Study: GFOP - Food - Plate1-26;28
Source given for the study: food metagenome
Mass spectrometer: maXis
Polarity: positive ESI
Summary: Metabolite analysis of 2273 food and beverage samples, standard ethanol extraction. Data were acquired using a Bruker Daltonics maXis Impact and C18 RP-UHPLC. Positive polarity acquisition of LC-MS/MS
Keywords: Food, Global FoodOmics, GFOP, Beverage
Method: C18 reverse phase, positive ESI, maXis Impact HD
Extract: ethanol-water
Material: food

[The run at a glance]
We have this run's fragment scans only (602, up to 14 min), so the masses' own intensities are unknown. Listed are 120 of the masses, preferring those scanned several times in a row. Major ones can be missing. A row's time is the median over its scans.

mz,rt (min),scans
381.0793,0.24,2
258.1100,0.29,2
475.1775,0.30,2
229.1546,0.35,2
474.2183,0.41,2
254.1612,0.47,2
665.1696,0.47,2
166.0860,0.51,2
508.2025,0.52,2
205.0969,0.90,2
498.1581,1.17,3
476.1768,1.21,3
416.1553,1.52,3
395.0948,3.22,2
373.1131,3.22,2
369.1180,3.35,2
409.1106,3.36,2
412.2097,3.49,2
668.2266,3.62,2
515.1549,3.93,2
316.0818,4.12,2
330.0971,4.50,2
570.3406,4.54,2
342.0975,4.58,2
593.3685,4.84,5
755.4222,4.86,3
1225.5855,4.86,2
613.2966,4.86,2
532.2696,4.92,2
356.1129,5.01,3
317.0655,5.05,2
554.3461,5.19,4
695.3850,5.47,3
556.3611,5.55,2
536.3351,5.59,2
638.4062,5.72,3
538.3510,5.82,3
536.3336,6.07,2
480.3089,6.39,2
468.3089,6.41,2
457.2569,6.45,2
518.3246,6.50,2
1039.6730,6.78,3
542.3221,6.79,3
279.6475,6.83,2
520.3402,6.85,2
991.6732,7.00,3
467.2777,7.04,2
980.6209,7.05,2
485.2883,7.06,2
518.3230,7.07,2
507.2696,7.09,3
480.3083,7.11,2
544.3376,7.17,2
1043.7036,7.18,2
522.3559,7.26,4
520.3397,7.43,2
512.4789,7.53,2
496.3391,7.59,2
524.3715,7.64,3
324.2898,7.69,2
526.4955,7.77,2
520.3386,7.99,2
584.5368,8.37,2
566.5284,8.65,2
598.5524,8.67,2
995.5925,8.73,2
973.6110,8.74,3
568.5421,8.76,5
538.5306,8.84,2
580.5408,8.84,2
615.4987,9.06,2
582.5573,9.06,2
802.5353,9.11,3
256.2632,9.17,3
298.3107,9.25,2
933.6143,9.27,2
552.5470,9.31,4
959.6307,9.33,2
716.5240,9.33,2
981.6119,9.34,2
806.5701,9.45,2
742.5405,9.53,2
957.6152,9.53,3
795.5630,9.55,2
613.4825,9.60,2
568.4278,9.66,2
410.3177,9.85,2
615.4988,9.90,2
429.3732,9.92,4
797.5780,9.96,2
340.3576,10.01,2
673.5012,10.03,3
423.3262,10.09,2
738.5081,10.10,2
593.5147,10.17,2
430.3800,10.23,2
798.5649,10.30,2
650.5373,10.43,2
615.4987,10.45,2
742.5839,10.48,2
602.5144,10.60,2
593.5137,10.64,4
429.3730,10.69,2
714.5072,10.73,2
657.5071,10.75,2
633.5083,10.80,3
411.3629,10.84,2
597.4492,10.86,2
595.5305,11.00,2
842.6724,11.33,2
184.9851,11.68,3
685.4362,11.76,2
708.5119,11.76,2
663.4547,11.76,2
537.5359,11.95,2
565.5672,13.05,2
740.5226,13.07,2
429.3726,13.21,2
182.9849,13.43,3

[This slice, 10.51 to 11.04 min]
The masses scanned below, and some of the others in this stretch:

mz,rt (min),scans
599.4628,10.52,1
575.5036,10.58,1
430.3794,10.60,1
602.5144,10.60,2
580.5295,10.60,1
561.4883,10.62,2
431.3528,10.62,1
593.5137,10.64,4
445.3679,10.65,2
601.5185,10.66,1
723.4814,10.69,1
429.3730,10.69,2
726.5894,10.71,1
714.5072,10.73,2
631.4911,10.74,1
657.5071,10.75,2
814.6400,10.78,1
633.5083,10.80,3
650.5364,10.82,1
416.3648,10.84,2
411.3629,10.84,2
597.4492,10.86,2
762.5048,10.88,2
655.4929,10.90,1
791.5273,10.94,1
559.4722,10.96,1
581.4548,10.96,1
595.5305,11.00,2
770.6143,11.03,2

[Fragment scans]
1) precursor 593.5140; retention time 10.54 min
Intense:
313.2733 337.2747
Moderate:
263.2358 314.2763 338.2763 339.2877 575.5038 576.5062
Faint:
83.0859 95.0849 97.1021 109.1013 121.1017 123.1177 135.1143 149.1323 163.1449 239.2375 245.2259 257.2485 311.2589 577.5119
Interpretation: Best ion formula, uncertain: C37H69O5+.
Peak assignments: 95.0849 = C7H11+ | 109.1013 = C8H13+ | 121.1017 = C9H13+ | 239.2375 = C16H31O+ | 245.2259 = C18H29+ | 257.2485 = C16H33O2+ | 263.2358 = C18H31O+ | 311.2589 = C19H35O3+ | 313.2733 = C19H37O3+ | 337.2747 = C21H37O3+ | 339.2877 = C21H39O3+ | 575.5038 = C37H67O4+ (loss of H2O)

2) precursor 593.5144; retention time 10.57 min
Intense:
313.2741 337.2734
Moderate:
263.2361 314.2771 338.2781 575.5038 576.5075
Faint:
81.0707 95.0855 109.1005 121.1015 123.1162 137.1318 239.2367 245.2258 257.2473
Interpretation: Best ion formula, uncertain: C37H69O5+.
Peak assignments: 95.0855 = C7H11+ | 109.1005 = C8H13+ | 123.1162 = C9H15+ | 239.2367 = C16H31O+ | 245.2258 = C18H29+ | 263.2361 = C18H31O+ | 313.2741 = C19H37O3+ | 337.2734 = C21H37O3+ | 575.5038 = C37H67O4+ (loss of H2O)

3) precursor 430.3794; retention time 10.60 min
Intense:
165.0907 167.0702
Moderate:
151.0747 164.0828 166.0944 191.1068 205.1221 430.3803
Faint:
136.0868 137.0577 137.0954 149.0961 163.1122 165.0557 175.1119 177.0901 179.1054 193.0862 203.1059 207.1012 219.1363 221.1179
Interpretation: Low-mass fragments fit 163.1122 C11H15O+, 149.0961 C10H13O+, 136.0868 C7H10N3+.

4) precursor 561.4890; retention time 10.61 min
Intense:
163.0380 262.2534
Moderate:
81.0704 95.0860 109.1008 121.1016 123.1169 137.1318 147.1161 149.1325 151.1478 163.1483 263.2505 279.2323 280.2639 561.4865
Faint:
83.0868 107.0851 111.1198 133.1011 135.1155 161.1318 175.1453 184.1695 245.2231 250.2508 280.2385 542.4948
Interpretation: Best ion formula, uncertain: C36H65O4+.
Peak assignments: 81.0704 = C6H9+ | 95.0860 = C7H11+ | 107.0851 = C8H11+ | 109.1008 = C8H13+ | 121.1016 = C9H13+ | 123.1169 = C9H15+ | 133.1011 = C10H13+ | 137.1318 = C10H17+ | 147.1161 = C11H15+ | 149.1325 = C11H17+ | 151.1478 = C11H19+ | 161.1318 = C12H17+ | 163.0380 = C9H7O3+ | 163.1483 = C12H19+ | 279.2323 = C18H31O2+ | 561.4865 = C36H65O4+ (precursor)

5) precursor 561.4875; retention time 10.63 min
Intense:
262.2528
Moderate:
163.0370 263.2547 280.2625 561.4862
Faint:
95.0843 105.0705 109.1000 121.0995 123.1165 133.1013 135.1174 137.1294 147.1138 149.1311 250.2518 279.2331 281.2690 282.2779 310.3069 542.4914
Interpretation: Ion formula C36H65O4+; adduct and structure open. A better scan would help confirm this. Much of the strong signal is not assigned to this ion.

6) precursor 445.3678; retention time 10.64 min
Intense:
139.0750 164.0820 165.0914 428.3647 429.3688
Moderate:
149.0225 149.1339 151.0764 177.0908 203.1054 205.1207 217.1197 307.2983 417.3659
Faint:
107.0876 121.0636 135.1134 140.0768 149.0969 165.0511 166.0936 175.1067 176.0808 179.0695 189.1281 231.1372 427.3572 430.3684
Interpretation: C29H49O3+; most likely C29H48O3 as [M+H]+. No structure assigned. Likely class: Prenol lipids.
Peak assignments: 139.0750 = C8H11O2+ | 149.0225 = C8H5O3+ | 149.0969 = C10H13O+ | 165.0914 = C10H13O2+ | 177.0908 = C11H13O2+ | 179.0695 = C10H11O3+ | 189.1281 = C13H17O+ | 203.1054 = C13H15O2+ | 231.1372 = C15H19O2+ | 307.2983 = C21H39O+ (loss of C8H10O2) | 427.3572 = C29H47O2+ (loss of H2O) | 428.3647 = C29H48O2+•

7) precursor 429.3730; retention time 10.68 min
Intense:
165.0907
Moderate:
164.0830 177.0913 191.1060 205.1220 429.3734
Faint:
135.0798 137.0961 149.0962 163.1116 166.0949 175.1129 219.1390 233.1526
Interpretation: Ion formula C29H49O2+; adduct and structure open. Likely class: Prenol lipids. May be an in-source fragment.
Peak assignments: 149.0962 = C10H13O+ | 163.1116 = C11H15O+ | 164.0830 = C10H12O2+• | 165.0907 = C10H13O2+ | 177.0913 = C11H13O2+ | 191.1060 = C12H15O2+ | 205.1220 = C13H17O2+ | 429.3734 = C29H49O2+ (precursor)

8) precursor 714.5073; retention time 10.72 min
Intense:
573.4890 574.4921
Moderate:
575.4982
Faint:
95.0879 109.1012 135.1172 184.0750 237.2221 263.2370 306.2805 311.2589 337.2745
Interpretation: Ion formula C39H73NO8P+; adduct and structure open. Likely class: Glycerophospholipids.
Peak assignments: 135.1172 = C10H15+ | 184.0750 = C12H10NO+ | 237.2221 = C16H29O+ | 573.4890 = C37H65O4+ (loss of C2H8NO4P)

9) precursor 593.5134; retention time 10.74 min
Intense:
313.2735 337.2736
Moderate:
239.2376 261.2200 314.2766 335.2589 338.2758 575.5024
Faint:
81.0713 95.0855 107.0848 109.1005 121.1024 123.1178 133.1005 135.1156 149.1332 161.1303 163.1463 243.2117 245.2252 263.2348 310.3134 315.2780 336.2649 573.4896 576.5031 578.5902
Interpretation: Best ion formula, uncertain: C37H69O5+.
Peak assignments: 95.0855 = C7H11+ | 107.0848 = C8H11+ | 109.1005 = C8H13+ | 133.1005 = C10H13+ | 149.1332 = C11H17+ | 239.2376 = C16H31O+ | 243.2117 = C18H27+ | 245.2252 = C18H29+ | 261.2200 = C18H29O+ | 313.2735 = C19H37O3+ | 335.2589 = C21H35O3+ | 337.2736 = C21H37O3+ | 575.5024 = C37H67O4+ (loss of H2O)

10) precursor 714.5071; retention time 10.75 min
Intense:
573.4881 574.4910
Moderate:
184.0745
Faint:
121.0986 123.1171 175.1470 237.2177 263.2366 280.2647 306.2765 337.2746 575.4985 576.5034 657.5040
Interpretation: Best ion formula, uncertain: C39H73NO8P+. A better scan would help confirm this.
Peak assignments: 123.1171 = C9H15+ | 263.2366 = C18H31O+ | 337.2746 = C21H37O3+ | 573.4881 = C37H65O4+ (loss of C2H8NO4P)

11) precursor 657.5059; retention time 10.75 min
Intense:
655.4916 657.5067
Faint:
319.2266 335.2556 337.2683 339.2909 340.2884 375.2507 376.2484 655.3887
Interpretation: Ion formula C39H70NaO6+; adduct and structure open.

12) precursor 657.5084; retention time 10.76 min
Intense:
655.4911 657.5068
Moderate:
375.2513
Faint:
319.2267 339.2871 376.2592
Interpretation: Ion formula C39H70NaO6+; adduct and structure open.

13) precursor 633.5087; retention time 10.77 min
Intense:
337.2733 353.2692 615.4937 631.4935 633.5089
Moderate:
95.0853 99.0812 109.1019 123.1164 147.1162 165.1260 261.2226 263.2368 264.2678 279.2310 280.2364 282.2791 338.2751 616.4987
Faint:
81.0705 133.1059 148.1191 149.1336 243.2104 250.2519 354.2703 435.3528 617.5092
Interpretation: C39H69O6+; most likely C39H68O6 as [M+H]+. No structure assigned. Likely class: Glycerolipids.
Peak assignments: 81.0705 = C6H9+ | 95.0853 = C7H11+ | 99.0812 = C6H11O+ | 109.1019 = C8H13+ | 123.1164 = C9H15+ | 147.1162 = C11H15+ | 243.2104 = C18H27+ | 263.2368 = C18H31O+ | 279.2310 = C18H31O2+ | 337.2733 = C21H37O3+ | 353.2692 = C21H37O4+ | 633.5089 = C39H69O6+ (precursor)

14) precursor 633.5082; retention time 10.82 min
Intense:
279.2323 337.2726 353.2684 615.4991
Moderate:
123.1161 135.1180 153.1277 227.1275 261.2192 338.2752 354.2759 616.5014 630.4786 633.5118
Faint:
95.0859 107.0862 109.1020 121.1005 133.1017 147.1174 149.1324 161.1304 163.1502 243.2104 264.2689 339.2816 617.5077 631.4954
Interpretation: C39H69O6+; most likely C39H68O6 as [M+H]+. No structure assigned. Likely class: Glycerolipids.
Peak assignments: 95.0859 = C7H11+ | 107.0862 = C8H11+ | 109.1020 = C8H13+ | 121.1005 = C9H13+ | 123.1161 = C9H15+ | 133.1017 = C10H13+ | 147.1174 = C11H15+ | 149.1324 = C11H17+ | 153.1277 = C10H17O+ | 227.1275 = C12H19O4+ | 243.2104 = C18H27+ | 279.2323 = C18H31O2+ | 337.2726 = C21H37O3+ | 353.2684 = C21H37O4+ | 615.4991 = C39H67O5+ (loss of H2O) | 633.5118 = C39H69O6+ (precursor)

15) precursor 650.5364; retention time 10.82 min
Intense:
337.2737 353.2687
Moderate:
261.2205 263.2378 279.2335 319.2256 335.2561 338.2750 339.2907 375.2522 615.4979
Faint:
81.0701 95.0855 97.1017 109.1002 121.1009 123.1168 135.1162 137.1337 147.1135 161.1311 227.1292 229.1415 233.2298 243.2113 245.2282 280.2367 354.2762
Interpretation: Appears at about the same time as scan 13, and together they fit one molecule, C39H68O6, as [M+H]+ there and [M+NH4]+ here. So this ion is probably C39H72NO6+.
Peak assignments: 95.0855 = C7H11+ | 97.1017 = C7H13+ | 109.1002 = C8H13+ | 121.1009 = C9H13+ | 123.1168 = C9H15+ | 135.1162 = C10H15+ | 243.2113 = C18H27+ | 261.2205 = C18H29O+ | 263.2378 = C18H31O+ | 319.2256 = C20H31O3+ | 335.2561 = C21H35O3+ | 337.2737 = C21H37O3+ | 339.2907 = C21H39O3+ | 353.2687 = C21H37O4+ | 615.4979 = C39H67O5+ (loss of H2O + NH3)

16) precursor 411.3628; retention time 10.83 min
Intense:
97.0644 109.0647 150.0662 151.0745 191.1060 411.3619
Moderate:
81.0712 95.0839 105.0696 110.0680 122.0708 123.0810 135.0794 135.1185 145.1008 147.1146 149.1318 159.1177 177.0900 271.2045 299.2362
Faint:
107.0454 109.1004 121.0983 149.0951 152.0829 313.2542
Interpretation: Best ion formula, uncertain: C29H47O+. Another ion of the same compound would help confirm this.

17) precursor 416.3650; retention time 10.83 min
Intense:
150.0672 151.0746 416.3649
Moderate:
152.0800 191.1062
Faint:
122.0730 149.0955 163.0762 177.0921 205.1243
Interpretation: Formula candidates: C24H51NO2P+, score 0.12.

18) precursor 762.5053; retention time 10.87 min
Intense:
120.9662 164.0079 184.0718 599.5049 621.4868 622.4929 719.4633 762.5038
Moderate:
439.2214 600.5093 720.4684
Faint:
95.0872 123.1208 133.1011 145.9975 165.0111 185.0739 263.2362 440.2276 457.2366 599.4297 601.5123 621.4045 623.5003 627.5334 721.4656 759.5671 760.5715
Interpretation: Ion formula C41H74NNaO8P+; adduct and structure open. Likely class: Glycerophospholipids.
Peak assignments: 145.9975 = C2H6NNaO3P+ | 164.0079 = C2H8NNaO4P+ | 263.2362 = C18H31O+ | 439.2214 = C21H37NaO6P+ | 457.2366 = C23H38O7P+ | 599.5049 = C39H67O4+ (loss of C2H7NNaO4P) | 627.5334 = C39H72NaO4+ (loss of C2H2NO4P) | 719.4633 = C39H69NaO8P+ (loss of C2H5N) | 762.5038 = C41H74NNaO8P+ (precursor)

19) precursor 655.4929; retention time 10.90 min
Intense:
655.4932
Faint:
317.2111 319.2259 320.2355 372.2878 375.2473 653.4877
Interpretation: Best ion formula, uncertain: C39H68NaO6+. A better scan would help confirm this.
Peak assignments: 317.2111 = C20H29O3+ | 319.2259 = C20H31O3+ | 320.2355 = C20H32O3+•

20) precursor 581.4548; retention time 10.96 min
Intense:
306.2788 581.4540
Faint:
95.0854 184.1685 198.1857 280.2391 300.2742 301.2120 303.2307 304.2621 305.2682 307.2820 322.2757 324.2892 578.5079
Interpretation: Best ion formula, uncertain: C36H62NaO4+. Another ion of the same compound would help confirm this.

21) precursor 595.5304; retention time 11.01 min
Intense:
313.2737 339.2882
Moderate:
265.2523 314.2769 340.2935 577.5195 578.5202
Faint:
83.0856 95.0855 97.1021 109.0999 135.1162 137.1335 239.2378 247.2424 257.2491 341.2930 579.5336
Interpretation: Best ion formula, uncertain: C37H71O5+.
Peak assignments: 95.0855 = C7H11+ | 135.1162 = C10H15+ | 239.2378 = C16H31O+ | 247.2424 = C18H31+ | 265.2523 = C18H33O+ | 313.2737 = C19H37O3+ | 339.2882 = C21H39O3+ | 577.5195 = C37H69O4+ (loss of H2O)

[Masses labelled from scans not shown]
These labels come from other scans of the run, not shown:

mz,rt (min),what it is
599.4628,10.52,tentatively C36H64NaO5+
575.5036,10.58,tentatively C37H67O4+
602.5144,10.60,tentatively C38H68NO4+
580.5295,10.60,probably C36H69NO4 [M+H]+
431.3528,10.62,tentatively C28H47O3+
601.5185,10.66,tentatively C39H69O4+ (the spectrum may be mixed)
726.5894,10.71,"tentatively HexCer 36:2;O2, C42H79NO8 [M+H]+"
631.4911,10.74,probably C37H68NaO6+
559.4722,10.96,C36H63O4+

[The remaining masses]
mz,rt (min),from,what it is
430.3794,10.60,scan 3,unassigned
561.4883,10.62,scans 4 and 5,tentatively C36H65O4+
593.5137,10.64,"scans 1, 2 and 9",tentatively C37H69O5+
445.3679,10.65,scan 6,probably C29H48O3 [M+H]+
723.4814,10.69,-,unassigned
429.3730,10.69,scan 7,C29H49O2+
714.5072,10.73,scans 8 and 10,C39H73NO8P+
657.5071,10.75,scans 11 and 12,probably C39H70NaO6+
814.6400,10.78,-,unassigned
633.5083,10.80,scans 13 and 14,probably C39H68O6 [M+H]+
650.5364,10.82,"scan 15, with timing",probably [M+NH4]+ of the molecule that gives 633.5083 (C39H68O6)
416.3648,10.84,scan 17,unassigned
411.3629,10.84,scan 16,tentatively C29H47O+
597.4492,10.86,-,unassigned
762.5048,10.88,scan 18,C41H74NNaO8P+
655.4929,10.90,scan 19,tentatively C39H68NaO6+
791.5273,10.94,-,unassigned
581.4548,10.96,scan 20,tentatively C36H62NaO4+
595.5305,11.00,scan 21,tentatively C37H71O5+
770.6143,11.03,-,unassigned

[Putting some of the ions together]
- At 10.80 min, 2 masses probably come from one molecule, C39H68O6: 633.5083 [M+H]+ and 650.5364 [M+NH4]+.